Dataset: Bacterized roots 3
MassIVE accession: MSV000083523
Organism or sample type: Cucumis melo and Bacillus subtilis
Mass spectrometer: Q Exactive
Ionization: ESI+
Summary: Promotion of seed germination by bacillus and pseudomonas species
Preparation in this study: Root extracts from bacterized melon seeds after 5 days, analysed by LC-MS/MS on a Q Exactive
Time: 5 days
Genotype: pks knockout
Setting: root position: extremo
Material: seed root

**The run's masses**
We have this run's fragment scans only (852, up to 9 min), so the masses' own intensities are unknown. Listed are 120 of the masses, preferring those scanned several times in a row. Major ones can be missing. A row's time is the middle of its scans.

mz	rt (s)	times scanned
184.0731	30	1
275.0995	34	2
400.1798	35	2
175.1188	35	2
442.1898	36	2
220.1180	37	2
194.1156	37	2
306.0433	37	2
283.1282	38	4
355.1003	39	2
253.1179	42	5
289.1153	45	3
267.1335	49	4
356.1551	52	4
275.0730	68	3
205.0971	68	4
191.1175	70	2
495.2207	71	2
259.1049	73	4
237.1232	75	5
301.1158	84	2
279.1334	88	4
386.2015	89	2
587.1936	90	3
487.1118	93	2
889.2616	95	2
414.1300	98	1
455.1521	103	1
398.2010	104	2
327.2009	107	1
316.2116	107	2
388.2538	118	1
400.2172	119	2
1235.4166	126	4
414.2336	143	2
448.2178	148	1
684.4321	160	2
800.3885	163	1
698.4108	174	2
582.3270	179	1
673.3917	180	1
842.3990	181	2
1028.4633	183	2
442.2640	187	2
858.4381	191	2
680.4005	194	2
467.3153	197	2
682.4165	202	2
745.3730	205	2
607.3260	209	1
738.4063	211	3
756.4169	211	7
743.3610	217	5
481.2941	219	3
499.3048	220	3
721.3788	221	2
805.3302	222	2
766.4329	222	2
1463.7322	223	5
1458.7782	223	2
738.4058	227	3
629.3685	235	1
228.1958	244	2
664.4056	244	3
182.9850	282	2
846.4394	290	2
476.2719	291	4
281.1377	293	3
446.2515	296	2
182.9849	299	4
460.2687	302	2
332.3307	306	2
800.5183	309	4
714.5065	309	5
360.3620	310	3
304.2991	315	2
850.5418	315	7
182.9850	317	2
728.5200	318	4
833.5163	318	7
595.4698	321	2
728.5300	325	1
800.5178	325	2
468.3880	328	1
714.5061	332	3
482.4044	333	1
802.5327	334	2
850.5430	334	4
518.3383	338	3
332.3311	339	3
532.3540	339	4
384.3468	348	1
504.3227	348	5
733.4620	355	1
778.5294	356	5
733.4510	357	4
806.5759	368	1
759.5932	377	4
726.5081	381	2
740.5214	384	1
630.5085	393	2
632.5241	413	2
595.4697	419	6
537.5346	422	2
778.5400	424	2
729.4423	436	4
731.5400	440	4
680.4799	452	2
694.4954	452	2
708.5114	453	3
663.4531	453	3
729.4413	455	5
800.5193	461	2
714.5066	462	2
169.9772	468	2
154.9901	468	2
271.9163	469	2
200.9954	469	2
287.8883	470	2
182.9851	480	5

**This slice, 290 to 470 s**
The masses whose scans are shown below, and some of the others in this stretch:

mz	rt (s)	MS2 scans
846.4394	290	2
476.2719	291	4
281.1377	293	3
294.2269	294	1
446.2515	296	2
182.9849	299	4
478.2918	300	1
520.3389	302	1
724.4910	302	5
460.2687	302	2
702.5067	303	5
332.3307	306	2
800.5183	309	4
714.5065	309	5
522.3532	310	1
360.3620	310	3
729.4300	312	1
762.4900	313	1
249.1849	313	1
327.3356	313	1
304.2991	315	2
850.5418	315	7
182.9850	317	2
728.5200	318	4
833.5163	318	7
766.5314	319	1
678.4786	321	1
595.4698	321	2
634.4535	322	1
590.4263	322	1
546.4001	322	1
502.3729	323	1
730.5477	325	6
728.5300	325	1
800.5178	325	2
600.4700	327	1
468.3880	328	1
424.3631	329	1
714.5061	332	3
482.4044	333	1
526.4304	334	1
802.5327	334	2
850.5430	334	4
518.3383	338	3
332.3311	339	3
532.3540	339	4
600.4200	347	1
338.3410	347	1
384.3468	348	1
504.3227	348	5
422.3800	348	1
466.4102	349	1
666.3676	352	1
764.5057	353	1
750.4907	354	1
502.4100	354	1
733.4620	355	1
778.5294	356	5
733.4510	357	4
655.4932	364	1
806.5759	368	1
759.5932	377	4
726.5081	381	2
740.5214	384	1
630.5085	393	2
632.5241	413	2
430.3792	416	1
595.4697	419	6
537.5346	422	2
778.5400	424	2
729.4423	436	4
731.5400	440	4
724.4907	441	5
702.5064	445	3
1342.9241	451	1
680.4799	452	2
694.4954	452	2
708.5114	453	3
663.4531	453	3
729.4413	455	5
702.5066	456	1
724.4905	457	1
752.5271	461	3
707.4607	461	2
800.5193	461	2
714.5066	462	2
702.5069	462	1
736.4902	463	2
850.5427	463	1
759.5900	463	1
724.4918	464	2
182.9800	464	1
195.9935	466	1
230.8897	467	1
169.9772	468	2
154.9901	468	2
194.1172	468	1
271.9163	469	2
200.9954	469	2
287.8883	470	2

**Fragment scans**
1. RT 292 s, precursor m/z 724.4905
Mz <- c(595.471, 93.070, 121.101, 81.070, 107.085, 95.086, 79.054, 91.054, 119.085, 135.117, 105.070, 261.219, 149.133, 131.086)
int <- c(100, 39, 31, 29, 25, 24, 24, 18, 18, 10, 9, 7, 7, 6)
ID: The ion is C38H72NNaO8P+. Another ion of the same compound would help confirm this.
Peaks:
- 79.054: C6H7+
- 81.070: C6H9+
- 91.054: C7H7+
- 93.070: C7H9+
- 95.086: C7H11+
- 105.070: C8H9+
- 107.085: C8H11+
- 119.085: C9H11+
- 121.101: C9H13+
- 131.086: C10H11+
- 135.117: C10H15+
- 149.133: C11H17+
- 261.219: C16H30NaO+

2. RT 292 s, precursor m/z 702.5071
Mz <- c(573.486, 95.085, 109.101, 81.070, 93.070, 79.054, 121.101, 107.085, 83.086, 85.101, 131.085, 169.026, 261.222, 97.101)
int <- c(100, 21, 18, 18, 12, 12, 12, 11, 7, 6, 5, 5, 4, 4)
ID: The ion is C38H73NO8P+. Likely class: Glycerophospholipids.
Peaks:
- 79.054: C6H7+
- 81.070: C6H9+
- 83.086: C6H11+
- 85.101: C6H13+
- 93.070: C7H9+
- 95.085: C7H11+
- 107.085: C8H11+
- 109.101: C8H13+
- 121.101: C9H13+
- 131.085: C10H11+
- 169.026: C4H10O5P+
- 573.486: C37H65O4+

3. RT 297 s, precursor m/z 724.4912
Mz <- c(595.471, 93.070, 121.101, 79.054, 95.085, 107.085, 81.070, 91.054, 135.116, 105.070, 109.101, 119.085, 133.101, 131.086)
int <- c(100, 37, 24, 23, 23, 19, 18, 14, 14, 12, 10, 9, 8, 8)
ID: The ion is C38H72NNaO8P+. Another ion of the same compound would help confirm this.
Peaks:
- 79.054: C6H7+
- 81.070: C6H9+
- 91.054: C7H7+
- 93.070: C7H9+
- 95.085: C7H11+
- 105.070: C8H9+
- 107.085: C8H11+
- 109.101: C8H13+
- 119.085: C9H11+
- 121.101: C9H13+
- 131.086: C10H11+
- 133.101: C10H13+
- 135.116: C10H15+

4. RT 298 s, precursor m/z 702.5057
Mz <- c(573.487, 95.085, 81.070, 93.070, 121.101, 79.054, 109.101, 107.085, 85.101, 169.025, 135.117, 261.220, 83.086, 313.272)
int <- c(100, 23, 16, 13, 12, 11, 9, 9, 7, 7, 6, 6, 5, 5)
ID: The ion is C38H73NO8P+. Likely class: Glycerophospholipids.
Peaks:
- 79.054: C6H7+
- 81.070: C6H9+
- 83.086: C6H11+
- 85.101: C6H13+
- 93.070: C7H9+
- 95.085: C7H11+
- 107.085: C8H11+
- 109.101: C8H13+
- 121.101: C9H13+
- 135.117: C10H15+
- 169.025: C4H10O5P+
- 261.220: C18H29O+
- 313.272: C19H37O3+
- 573.487: C37H65O4+

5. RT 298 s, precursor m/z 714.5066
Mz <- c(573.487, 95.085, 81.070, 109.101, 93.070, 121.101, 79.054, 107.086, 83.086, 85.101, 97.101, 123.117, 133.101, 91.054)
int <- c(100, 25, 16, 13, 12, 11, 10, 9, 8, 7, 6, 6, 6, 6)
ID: Level 3: PE 34:3 | C39H72NO8P | [M+H]+. Sum composition; the individual chains are not resolved.
Peaks:
- 79.054: C6H7+
- 81.070: C6H9+
- 83.086: C6H11+
- 85.101: C6H13+
- 91.054: C7H7+
- 93.070: C7H9+
- 95.085: C7H11+
- 97.101: C7H13+
- 107.086: C8H11+
- 109.101: C8H13+
- 121.101: C9H13+
- 123.117: C9H15+
- 133.101: C10H13+
- 573.487: C37H65O4+ (C2H8NO4P lost)

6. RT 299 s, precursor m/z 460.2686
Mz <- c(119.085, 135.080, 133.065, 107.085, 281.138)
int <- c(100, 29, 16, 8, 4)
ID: Ion formula probably C26H38NO6+. This scan alone may not settle the call.
Peaks:
- 107.085: C8H11+
- 119.085: C9H11+
- 133.065: C9H9O+
- 135.080: C9H11O+

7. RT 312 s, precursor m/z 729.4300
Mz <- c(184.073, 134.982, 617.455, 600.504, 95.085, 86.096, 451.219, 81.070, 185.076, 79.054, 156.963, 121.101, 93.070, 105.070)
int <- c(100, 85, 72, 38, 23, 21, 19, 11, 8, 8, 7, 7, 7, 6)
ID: Fragments with one fitting formula: 121.101 C9H13+, 105.070 C8H9+, 95.085 C7H11+, 93.070 C7H9+, 86.096 C5H12N+, 81.070 C6H9+, 79.054 C6H7+.

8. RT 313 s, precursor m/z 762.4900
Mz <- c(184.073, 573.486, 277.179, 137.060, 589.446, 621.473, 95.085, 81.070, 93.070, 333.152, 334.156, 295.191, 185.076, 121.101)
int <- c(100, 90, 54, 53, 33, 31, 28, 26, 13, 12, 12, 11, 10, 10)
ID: Precursor loses C2H8NO4P to 621.473. Fragments with one fitting formula: 121.101 C9H13+, 95.085 C7H11+, 93.070 C7H9+, 81.070 C6H9+.

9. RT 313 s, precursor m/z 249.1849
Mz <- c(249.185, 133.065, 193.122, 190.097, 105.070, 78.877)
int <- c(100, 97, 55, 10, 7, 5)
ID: Ion formula probably C16H25O2+.
Peaks:
- 105.070: C8H9+ (C8H16O2 lost)
- 133.065: C9H9O+ (C7H16O lost)
- 193.122: C12H17O2+ (C4H8 lost)
- 249.185: precursor
Candidates for C16H24O2 [M+H]+, with the chance of each:
- 1-(2,3-dihydro-1-benzofuran-5-yl)-6-methylheptan-3-ol, CC(C)CCC(O)CCc1ccc2c(c1)CCO2 23%
- 1-(2,3-dihydro-1-benzofuran-5-yl)-5-methylheptan-3-ol, CCC(C)CC(O)CCc1ccc2c(c1)CCO2 12%
- 1-(2,3-dihydro-1-benzofuran-5-yl)octan-3-ol, CCCCCC(O)CCc1ccc2c(c1)CCO2 7%
- 1-(2,3-dihydro-1-benzofuran-5-yl)-4,5-dimethylhexan-3-ol, CC(C)C(C)C(O)CCc1ccc2c(c1)CCO2 6%
- 1-(2,3-dihydro-1-benzofuran-5-yl)-4,4-dimethylhexan-3-ol, CCC(C)(C)C(O)CCc1ccc2c(c1)CCO2 4%
- other 48%

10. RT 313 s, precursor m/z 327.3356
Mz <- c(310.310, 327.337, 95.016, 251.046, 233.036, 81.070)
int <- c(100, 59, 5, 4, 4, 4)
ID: Likely formula C20H42N2O ([M+H]+, ion C20H43N2O+). This scan alone may not settle the call.
Peaks:
- 310.310: C20H40NO+ (NH3 lost)
- 327.337: precursor
Candidates for C20H42N2O [M+H]+, with the chance of each:
- palmitoylputrescine, CCCCCCCCCCCCCCCC(=O)NCCCCN 22%
- N-(2-aminoethyl)octadecanamide, CCCCCCCCCCCCCCCCCC(=O)NCCN 3%
- other 75%

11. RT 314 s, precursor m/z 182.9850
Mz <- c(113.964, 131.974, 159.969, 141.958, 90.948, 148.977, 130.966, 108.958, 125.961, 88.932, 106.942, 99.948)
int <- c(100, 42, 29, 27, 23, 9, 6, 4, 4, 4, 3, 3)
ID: Reads as iron adduct ion (FeC5H7N2O2+).

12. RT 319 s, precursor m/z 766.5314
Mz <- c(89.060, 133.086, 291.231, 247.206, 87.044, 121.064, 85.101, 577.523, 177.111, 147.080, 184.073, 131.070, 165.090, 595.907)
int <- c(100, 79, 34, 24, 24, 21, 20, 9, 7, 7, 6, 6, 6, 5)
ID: Tentatively CCCCCCCCCc1ccc(OCCOCCOCCOCCOCCOCCOCCOCCOCCOCCOCCOCCO)cc1 or a related isomer (C39H72O13, [M+NH4]+).
Peaks:
- 85.101: C6H13+
- 87.044: C4H7O2+
- 89.060: C4H9O2+
- 121.064: C8H9O+
- 131.070: C6H11O3+
- 133.086: C6H13O3+
- 147.080: C10H11O+
- 165.090: C10H13O2+
- 177.111: C8H17O4+
- 247.206: C17H27O+
- 291.231: C19H31O2+
Candidates for C39H72O13 [M+NH4]+, with the chance of each:
- CCCCCCCCCc1ccc(OCCOCCOCCOCCOCCOCCOCCOCCOCCOCCOCCOCCO)cc1 33%
- CCCCCCC(C)(C)c1ccc(OCCOCCOCCOCCOCCOCCOCCOCCOCCOCCOCCOCCO)cc1 4%
- other 63%

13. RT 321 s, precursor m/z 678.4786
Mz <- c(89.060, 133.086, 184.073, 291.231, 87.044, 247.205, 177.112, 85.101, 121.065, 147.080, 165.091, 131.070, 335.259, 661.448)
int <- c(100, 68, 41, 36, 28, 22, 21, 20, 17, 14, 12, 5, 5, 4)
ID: Fragments with one fitting formula: 165.091 C10H13O2+, 121.065 C8H9O+, 89.060 C4H9O2+, 87.044 C4H7O2+, 85.101 C6H13+.

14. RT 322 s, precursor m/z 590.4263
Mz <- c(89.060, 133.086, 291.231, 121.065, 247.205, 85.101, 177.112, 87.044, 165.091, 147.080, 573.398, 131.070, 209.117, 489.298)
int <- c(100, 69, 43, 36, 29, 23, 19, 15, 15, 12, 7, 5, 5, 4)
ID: Tentatively CCCCCCCCCc1ccc(OCCOCCOCCOCCOCCOCCOCCOCCO)cc1 or a related isomer (C31H56O9, [M+NH4]+). Likely class: Phenol ethers.
Peaks:
- 85.101: C6H13+
- 87.044: C4H7O2+
- 121.065: C8H9O+
- 131.070: C6H11O3+
- 147.080: C10H11O+
- 165.091: C10H13O2+
- 209.117: C12H17O3+
- 247.205: C17H27O+
- 291.231: C19H31O2+
- 573.398: C31H57O9+ (NH3 lost)
Candidates for C31H56O9 [M+NH4]+, with the chance of each:
- CCCCCCCCCc1ccc(OCCOCCOCCOCCOCCOCCOCCOCCO)cc1 30%
- CCCCCCC(C)(C)c1ccc(OCCOCCOCCOCCOCCOCCOCCOCCO)cc1 20%
- other 50%

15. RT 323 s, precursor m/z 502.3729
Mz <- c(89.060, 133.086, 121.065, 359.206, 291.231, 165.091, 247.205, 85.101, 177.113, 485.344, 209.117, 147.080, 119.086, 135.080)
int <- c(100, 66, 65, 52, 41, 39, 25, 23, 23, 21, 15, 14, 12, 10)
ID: Likely formula C27H48O7 ([M+NH4]+, ion C27H52NO7+). Likely class: Benzene and substituted derivatives.
Peaks:
- 85.101: C6H13+
- 119.086: C9H11+
- 121.065: C8H9O+
- 135.080: C9H11O+
- 147.080: C10H11O+
- 165.091: C10H13O2+
- 209.117: C12H17O3+
- 247.205: C17H27O+
- 359.206: C18H31O7+ (C9H21N lost)
- 485.344: C27H49O7+ (NH3 lost)
Candidates for C27H48O7 [M+NH4]+, with the chance of each:
- CCCCCCC(C)(C)c1ccc(OCCOCCOCCOCCOCCOCCO)cc1 21%
- CCCCCCCCCc1ccc(OCCOCCOCCOCCOCCOCCO)cc1 14%
- other 65%

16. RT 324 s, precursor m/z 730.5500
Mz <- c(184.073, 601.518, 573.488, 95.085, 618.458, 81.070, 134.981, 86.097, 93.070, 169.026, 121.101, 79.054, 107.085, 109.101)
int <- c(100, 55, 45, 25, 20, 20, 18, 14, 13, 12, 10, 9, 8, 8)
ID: Fragments with one fitting formula: 121.101 C9H13+, 109.101 C8H13+, 107.085 C8H11+, 95.085 C7H11+, 93.070 C7H9+, 86.097 C5H12N+, 81.070 C6H9+, 79.054 C6H7+.

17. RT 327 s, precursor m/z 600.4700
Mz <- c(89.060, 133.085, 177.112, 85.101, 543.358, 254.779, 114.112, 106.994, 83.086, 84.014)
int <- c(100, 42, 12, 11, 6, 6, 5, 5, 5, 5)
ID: [M+NH4]+ of C30H62O10; probably Polidocanol, CCCCCCCCCCCCOCCOCCOCCOCCOCCOCCOCCOCCOCCO or a near isomer. Likely class: Organooxygen compounds.
Peaks:
- 83.086: C6H11+
- 85.101: C6H13+
- 89.060: C4H9O2+
- 133.085: C6H13O3+
- 177.112: C8H17O4+

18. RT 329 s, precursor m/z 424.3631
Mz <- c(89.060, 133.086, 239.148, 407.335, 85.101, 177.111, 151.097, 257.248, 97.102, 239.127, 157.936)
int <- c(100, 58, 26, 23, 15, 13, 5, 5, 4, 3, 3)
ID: [M+NH4]+ of C22H46O6; probably Laureth-5, CCCCCCCCCCCCOCCOCCOCCOCCOCCO or a near isomer. Likely class: Organooxygen compounds.
Peaks:
- 85.101: C6H13+
- 97.102: C7H13+
- 151.097: C6H15O4+
- 239.148: C10H23O6+ (C12H27N lost)
- 407.335: C22H47O6+ (NH3 lost)

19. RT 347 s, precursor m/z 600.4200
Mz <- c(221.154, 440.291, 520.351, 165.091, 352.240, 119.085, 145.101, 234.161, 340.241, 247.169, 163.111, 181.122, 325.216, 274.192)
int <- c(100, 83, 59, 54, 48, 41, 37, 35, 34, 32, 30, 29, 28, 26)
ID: Fragments with one fitting formula: 145.101 C11H13+, 119.085 C9H11+.

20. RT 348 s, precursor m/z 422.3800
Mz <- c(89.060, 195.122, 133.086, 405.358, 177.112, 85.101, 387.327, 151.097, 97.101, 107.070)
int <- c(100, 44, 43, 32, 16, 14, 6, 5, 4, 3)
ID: Fragments with one fitting formula: 89.060 C4H9O2+, 85.101 C6H13+.

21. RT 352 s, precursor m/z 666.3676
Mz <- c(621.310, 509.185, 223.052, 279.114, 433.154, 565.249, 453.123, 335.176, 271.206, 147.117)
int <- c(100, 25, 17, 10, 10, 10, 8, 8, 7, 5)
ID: Precursor loses C2H7N to 621.310. Fragments with one fitting formula: 147.117 C11H15+.

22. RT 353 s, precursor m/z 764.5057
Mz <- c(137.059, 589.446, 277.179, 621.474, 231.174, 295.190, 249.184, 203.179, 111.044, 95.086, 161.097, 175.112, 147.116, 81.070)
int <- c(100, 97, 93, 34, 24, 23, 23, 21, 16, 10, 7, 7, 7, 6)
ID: Fragments with one fitting formula: 147.116 C11H15+, 95.086 C7H11+, 81.070 C6H9+.

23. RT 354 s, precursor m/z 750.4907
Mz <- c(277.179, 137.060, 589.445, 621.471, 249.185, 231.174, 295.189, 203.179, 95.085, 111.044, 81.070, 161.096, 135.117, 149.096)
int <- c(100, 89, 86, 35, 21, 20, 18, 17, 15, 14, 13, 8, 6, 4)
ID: Ranked ion formulas (unconfirmed): C38H73NO11P+, score 0.26. Fragments with one fitting formula: 135.117 C10H15+, 95.085 C7H11+, 81.070 C6H9+.

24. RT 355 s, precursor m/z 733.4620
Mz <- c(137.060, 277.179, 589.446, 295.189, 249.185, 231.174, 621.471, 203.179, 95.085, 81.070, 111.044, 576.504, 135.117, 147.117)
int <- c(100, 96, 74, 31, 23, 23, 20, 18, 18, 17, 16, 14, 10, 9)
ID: Ranked ion formulas (unconfirmed): C38H70O11P+, score 0.16; C40H65N2O10+, score 0.15. Fragments with one fitting formula: 147.117 C11H15+, 135.117 C10H15+, 95.085 C7H11+, 81.070 C6H9+.

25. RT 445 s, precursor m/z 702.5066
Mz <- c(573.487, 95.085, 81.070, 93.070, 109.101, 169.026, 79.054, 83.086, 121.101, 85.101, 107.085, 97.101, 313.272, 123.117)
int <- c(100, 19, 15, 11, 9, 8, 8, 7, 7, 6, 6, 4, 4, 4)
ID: The ion is C38H73NO8P+. Likely class: Glycerophospholipids.
Peaks:
- 79.054: C6H7+
- 81.070: C6H9+
- 83.086: C6H11+
- 85.101: C6H13+
- 93.070: C7H9+
- 95.085: C7H11+
- 97.101: C7H13+
- 107.085: C8H11+
- 109.101: C8H13+
- 121.101: C9H13+
- 123.117: C9H15+
- 169.026: C4H10O5P+
- 313.272: C19H37O3+
- 573.487: C37H65O4+

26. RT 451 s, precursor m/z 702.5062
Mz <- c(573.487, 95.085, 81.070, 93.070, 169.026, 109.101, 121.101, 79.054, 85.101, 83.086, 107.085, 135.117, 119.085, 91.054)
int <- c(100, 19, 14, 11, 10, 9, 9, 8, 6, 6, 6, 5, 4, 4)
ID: The ion is C38H73NO8P+. Likely class: Glycerophospholipids.
Peaks:
- 79.054: C6H7+
- 81.070: C6H9+
- 83.086: C6H11+
- 85.101: C6H13+
- 91.054: C7H7+
- 93.070: C7H9+
- 95.085: C7H11+
- 107.085: C8H11+
- 109.101: C8H13+
- 119.085: C9H11+
- 121.101: C9H13+
- 135.117: C10H15+
- 169.026: C4H10O5P+
- 573.487: C37H65O4+

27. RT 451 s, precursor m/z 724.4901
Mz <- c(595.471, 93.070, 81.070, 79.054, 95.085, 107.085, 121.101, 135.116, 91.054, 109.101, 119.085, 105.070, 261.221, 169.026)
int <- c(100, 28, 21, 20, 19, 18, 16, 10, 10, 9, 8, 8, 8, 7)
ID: The ion is C38H72NNaO8P+. Another ion of the same compound would help confirm this.
Peaks:
- 79.054: C6H7+
- 81.070: C6H9+
- 91.054: C7H7+
- 93.070: C7H9+
- 95.085: C7H11+
- 105.070: C8H9+
- 107.085: C8H11+
- 109.101: C8H13+
- 119.085: C9H11+
- 121.101: C9H13+
- 135.116: C10H15+
- 261.221: C18H29O+

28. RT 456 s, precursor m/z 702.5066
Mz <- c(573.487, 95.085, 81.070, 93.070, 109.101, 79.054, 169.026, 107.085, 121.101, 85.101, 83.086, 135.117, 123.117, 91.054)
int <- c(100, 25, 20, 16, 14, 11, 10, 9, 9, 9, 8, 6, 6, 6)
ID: The ion is C38H73NO8P+. Likely class: Glycerophospholipids.
Peaks:
- 79.054: C6H7+
- 81.070: C6H9+
- 83.086: C6H11+
- 85.101: C6H13+
- 91.054: C7H7+
- 93.070: C7H9+
- 95.085: C7H11+
- 107.085: C8H11+
- 109.101: C8H13+
- 121.101: C9H13+
- 123.117: C9H15+
- 135.117: C10H15+
- 169.026: C4H10O5P+
- 573.487: C37H65O4+

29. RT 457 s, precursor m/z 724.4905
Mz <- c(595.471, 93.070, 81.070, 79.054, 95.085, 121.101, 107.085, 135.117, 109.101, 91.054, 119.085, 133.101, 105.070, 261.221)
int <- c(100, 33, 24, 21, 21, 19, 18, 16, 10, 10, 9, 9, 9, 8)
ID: The ion is C38H72NNaO8P+. Another ion of the same compound would help confirm this.
Peaks:
- 79.054: C6H7+
- 81.070: C6H9+
- 91.054: C7H7+
- 93.070: C7H9+
- 95.085: C7H11+
- 105.070: C8H9+
- 107.085: C8H11+
- 109.101: C8H13+
- 119.085: C9H11+
- 121.101: C9H13+
- 133.101: C10H13+
- 135.117: C10H15+
- 261.221: C18H29O+

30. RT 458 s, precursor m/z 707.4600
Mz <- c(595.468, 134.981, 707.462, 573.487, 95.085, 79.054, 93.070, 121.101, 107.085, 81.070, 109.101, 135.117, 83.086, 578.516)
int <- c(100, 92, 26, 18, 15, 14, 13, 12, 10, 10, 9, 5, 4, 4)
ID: Likely formula C38H69O8P ([M+Na]+, ion C38H69NaO8P+). Likely class: Glycerophospholipids.
Peaks:
- 79.054: C6H7+
- 81.070: C6H9+
- 93.070: C7H9+
- 95.085: C7H11+
- 107.085: C8H11+
- 109.101: C8H13+
- 121.101: C9H13+
- 134.981: CH5NaO4P+
- 135.117: C10H15+
- 707.462: precursor

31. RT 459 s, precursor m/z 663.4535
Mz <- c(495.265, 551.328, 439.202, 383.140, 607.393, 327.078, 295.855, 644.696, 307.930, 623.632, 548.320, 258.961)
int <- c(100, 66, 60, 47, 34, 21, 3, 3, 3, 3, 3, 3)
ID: [M+H]+ of Tris(2,4-di-tert-butylphenyl)phosphate (C42H63O4P); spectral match. CC(C)(C)c1ccc(OP(=O)(Oc2ccc(C(C)(C)C)cc2C(C)(C)C)Oc2ccc(C(C)(C)C)cc2C(C)(C)C)c(C(C)(C)C)c1 A positional isomer or stereoisomer could give the same spectrum. Belongs to Organic acids and derivatives > Organic phosphoric acids and derivatives.
Peaks:
- 383.140: C22H24O4P+
- 439.202: C26H32O4P+
- 495.265: C30H40O4P+ (C12H24 lost)
- 551.328: C34H48O4P+ (C8H16 lost)
- 607.393: C38H56O4P+ (C4H8 lost)

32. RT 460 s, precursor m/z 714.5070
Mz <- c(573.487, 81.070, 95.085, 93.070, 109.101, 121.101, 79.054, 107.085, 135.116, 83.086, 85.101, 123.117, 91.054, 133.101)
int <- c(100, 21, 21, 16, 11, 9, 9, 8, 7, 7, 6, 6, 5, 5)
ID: [M+H]+ of PE 34:3, C39H72NO8P (rule-based lipid annotation).
Peaks:
- 79.054: C6H7+
- 81.070: C6H9+
- 83.086: C6H11+
- 85.101: C6H13+
- 91.054: C7H7+
- 93.070: C7H9+
- 95.085: C7H11+
- 107.085: C8H11+
- 109.101: C8H13+
- 121.101: C9H13+
- 123.117: C9H15+
- 133.101: C10H13+
- 135.116: C10H15+
- 573.487: C37H65O4+ (C2H8NO4P lost)

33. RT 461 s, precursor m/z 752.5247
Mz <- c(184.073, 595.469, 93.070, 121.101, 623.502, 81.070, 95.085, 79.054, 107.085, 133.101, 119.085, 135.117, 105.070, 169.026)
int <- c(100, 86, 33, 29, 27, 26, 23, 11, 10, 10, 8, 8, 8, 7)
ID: Lipid: PC 34:5 (C42H74NO8P, [M+H]+).
Peaks:
- 79.054: C6H7+
- 81.070: C6H9+
- 93.070: C7H9+
- 95.085: C7H11+
- 105.070: C8H9+
- 107.085: C8H11+
- 119.085: C9H11+
- 121.101: C9H13+
- 133.101: C10H13+
- 135.117: C10H15+
- 169.026: C4H10O5P+
- 184.073: C5H15NO4P+

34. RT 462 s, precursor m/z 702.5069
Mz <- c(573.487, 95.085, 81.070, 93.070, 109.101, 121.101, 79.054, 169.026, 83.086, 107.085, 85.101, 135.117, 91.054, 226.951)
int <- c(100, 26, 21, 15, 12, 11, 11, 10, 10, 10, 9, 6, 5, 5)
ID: The ion is C38H73NO8P+. Likely class: Glycerophospholipids.
Peaks:
- 79.054: C6H7+
- 81.070: C6H9+
- 83.086: C6H11+
- 85.101: C6H13+
- 91.054: C7H7+
- 93.070: C7H9+
- 95.085: C7H11+
- 107.085: C8H11+
- 109.101: C8H13+
- 121.101: C9H13+
- 135.117: C10H15+
- 169.026: C4H10O5P+
- 573.487: C37H65O4+

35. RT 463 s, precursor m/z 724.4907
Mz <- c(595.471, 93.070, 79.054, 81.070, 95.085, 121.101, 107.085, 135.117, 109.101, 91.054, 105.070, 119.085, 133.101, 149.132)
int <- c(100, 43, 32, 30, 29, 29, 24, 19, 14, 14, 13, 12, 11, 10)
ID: The ion is C38H72NNaO8P+. Another ion of the same compound would help confirm this.
Peaks:
- 79.054: C6H7+
- 81.070: C6H9+
- 91.054: C7H7+
- 93.070: C7H9+
- 95.085: C7H11+
- 105.070: C8H9+
- 107.085: C8H11+
- 109.101: C8H13+
- 119.085: C9H11+
- 121.101: C9H13+
- 133.101: C10H13+
- 135.117: C10H15+
- 149.132: C11H17+

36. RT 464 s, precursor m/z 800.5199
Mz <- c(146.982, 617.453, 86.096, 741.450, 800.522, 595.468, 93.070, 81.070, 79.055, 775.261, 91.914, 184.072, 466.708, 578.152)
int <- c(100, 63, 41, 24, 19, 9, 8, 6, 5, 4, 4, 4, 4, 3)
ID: Likely formula C44H76NO8P ([M+Na]+, ion C44H76NNaO8P+). Likely class: Glycerophospholipids.
Peaks:
- 79.055: C6H7+
- 81.070: C6H9+
- 86.096: C5H12N+
- 93.070: C7H9+
- 146.982: C2H5NaO4P+
- 741.450: C41H67NaO8P+ (C3H9N lost)
- 800.522: precursor

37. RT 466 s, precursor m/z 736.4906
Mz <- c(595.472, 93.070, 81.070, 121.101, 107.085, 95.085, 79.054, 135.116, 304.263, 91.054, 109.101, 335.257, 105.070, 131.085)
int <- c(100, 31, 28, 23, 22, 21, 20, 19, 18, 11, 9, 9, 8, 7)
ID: phosphatidylethanolamine; PE 36:6; C41H70NO8P; [M+H]+. Sum composition; the individual chains are not resolved.
Peaks:
- 79.054: C6H7+
- 81.070: C6H9+
- 91.054: C7H7+
- 93.070: C7H9+
- 95.085: C7H11+
- 105.070: C8H9+
- 107.085: C8H11+
- 109.101: C8H13+
- 121.101: C9H13+
- 131.085: C10H11+
- 135.116: C10H15+
- 304.263: C20H34NO+
- 335.257: C21H35O3+
- 595.472: C39H63O4+ (C2H8NO4P lost)

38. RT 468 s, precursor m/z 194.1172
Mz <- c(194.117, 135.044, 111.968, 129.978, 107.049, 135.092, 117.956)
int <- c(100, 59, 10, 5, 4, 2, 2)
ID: The ion is C11H16NO2+.
Peaks:
- 107.049: C7H7O+ (C4H9NO lost)
- 135.044: C8H7O2+ (C3H9N lost)
- 194.117: precursor
Candidates for C11H16NO2 [M]+, with the chance of each:
- (4-carboxyphenyl)methyl-trimethylazanium, C[N+](C)(C)Cc1ccc(C(=O)O)cc1 37%
- other 63%

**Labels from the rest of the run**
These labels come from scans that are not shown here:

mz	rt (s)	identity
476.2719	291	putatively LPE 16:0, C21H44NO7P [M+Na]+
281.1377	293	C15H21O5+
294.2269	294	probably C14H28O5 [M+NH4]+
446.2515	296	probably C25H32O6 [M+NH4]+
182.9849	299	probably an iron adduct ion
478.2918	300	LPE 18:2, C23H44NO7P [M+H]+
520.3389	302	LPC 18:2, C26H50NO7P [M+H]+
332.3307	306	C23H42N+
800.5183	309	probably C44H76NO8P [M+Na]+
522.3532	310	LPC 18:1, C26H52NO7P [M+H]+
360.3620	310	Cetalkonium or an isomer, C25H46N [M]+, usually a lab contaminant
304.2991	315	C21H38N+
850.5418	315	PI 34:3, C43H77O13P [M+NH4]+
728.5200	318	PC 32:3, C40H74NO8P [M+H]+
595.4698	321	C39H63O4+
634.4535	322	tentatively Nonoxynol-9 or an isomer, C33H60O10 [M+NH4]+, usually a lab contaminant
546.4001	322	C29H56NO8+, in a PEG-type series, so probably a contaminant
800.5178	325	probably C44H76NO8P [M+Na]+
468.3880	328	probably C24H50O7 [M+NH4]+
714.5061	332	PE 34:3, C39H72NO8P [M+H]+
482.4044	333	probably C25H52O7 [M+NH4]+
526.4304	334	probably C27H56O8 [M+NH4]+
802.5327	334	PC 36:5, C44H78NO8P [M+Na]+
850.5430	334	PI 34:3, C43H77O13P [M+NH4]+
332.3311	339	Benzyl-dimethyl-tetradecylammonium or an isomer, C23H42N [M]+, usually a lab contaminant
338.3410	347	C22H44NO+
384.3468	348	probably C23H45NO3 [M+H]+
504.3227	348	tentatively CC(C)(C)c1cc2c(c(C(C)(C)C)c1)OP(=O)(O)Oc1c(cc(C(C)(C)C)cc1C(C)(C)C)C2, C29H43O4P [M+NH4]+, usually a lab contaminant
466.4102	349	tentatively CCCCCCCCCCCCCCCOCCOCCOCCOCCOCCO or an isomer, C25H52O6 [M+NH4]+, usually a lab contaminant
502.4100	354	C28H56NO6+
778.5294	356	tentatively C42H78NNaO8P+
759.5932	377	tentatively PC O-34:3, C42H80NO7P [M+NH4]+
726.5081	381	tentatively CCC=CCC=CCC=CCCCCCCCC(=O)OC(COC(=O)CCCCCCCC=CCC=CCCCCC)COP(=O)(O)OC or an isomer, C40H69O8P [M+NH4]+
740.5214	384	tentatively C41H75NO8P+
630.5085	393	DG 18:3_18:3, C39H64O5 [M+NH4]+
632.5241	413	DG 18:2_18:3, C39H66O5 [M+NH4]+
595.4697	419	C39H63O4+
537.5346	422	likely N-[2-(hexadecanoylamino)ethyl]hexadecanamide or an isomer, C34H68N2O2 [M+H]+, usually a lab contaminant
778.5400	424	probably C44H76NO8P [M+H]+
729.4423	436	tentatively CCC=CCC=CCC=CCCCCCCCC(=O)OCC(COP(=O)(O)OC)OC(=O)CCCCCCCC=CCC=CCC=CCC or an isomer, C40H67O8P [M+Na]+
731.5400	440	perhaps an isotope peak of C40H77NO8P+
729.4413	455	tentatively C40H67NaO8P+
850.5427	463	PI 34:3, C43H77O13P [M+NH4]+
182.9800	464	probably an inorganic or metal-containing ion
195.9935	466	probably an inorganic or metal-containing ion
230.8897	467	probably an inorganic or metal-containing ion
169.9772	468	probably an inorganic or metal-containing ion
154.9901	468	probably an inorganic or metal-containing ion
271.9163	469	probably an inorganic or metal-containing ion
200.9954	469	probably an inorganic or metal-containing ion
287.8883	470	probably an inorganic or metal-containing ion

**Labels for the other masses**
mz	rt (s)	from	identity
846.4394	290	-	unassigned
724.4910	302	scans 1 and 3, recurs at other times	probably C38H72NNaO8P+ (perhaps background, or a peak's tail)
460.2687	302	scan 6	tentatively C26H38NO6+
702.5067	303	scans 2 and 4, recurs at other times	C38H73NO8P+ (perhaps background, or a peak's tail)
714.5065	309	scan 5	PE 34:3, C39H72NO8P [M+H]+
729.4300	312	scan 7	unassigned
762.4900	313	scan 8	unassigned
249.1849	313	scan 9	tentatively C16H25O2+
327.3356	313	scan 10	probably C20H42N2O [M+H]+
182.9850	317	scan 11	probably an iron adduct ion
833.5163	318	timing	probably [M+H]+ of the molecule that gives 850.5418 (PI 34:3)
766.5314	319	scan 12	tentatively CCCCCCCCCc1ccc(OCCOCCOCCOCCOCCOCCOCCOCCOCCOCCOCCOCCO)cc1 or an isomer, C39H72O13 [M+NH4]+, usually a lab contaminant
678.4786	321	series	likely an ethoxylated polymer, in a series with steps of C2H4O
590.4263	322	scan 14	tentatively CCCCCCCCCc1ccc(OCCOCCOCCOCCOCCOCCOCCOCCO)cc1 or an isomer, C31H56O9 [M+NH4]+, usually a lab contaminant
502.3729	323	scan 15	probably C27H48O7 [M+NH4]+, in a PEG-type series, so probably a contaminant
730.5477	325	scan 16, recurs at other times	unassigned (perhaps background, or a peak's tail)
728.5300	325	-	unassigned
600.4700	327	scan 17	likely Polidocanol or an isomer, C30H62O10 [M+NH4]+, usually a lab contaminant
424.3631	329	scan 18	likely Laureth-5 or an isomer, C22H46O6 [M+NH4]+, usually a lab contaminant
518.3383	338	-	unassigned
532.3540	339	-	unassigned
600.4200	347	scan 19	unassigned
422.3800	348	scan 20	unassigned
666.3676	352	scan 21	unassigned
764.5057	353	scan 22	unassigned
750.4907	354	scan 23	unassigned
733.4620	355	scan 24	unassigned
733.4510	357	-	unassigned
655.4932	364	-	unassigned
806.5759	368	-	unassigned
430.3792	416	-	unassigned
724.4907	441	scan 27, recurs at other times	probably C38H72NNaO8P+ (perhaps background, or a peak's tail)
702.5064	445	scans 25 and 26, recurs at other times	C38H73NO8P+ (perhaps background, or a peak's tail)
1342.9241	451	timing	probably [2M+NH4]+ of the molecule that gives 663.4531 (putatively Tris(2,4-di-tert-butylphenyl)phosphate), usually a lab contaminant
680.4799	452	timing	probably [M+NH4]+ of the molecule that gives 663.4531 (putatively Tris(2,4-di-tert-butylphenyl)phosphate), usually a lab contaminant
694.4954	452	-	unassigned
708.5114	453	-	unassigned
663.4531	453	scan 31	putatively Tris(2,4-di-tert-butylphenyl)phosphate, C42H63O4P [M+H]+, usually a lab contaminant
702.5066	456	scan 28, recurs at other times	C38H73NO8P+ (perhaps background, or a peak's tail)
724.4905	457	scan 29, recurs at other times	probably C38H72NNaO8P+ (perhaps background, or a peak's tail)
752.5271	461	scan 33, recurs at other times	PC 34:5, C42H74NO8P [M+H]+ (perhaps background, or a peak's tail)
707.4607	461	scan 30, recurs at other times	probably C38H69O8P [M+Na]+ (perhaps background, or a peak's tail)
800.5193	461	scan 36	probably C44H76NO8P [M+Na]+
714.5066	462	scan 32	PE 34:3, C39H72NO8P [M+H]+
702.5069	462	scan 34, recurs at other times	C38H73NO8P+ (perhaps background, or a peak's tail)
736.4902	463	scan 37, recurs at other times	PE 36:6, C41H70NO8P [M+H]+ (perhaps background, or a peak's tail)
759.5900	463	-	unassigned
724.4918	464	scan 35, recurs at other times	probably C38H72NNaO8P+ (perhaps background, or a peak's tail)
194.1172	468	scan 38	C11H16NO2+

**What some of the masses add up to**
- At 315 s, 2 masses probably come from one molecule, PI 34:3 (C43H77O13P): 850.5418 [M+NH4]+ and 833.5163 [M+H]+.
- At 453 s, 3 masses probably come from one molecule, putatively Tris(2,4-di-tert-butylphenyl)phosphate (C42H63O4P), usually a lab contaminant: 663.4531 [M+H]+, 680.4799 [M+NH4]+ and 1342.9241 [2M+NH4]+.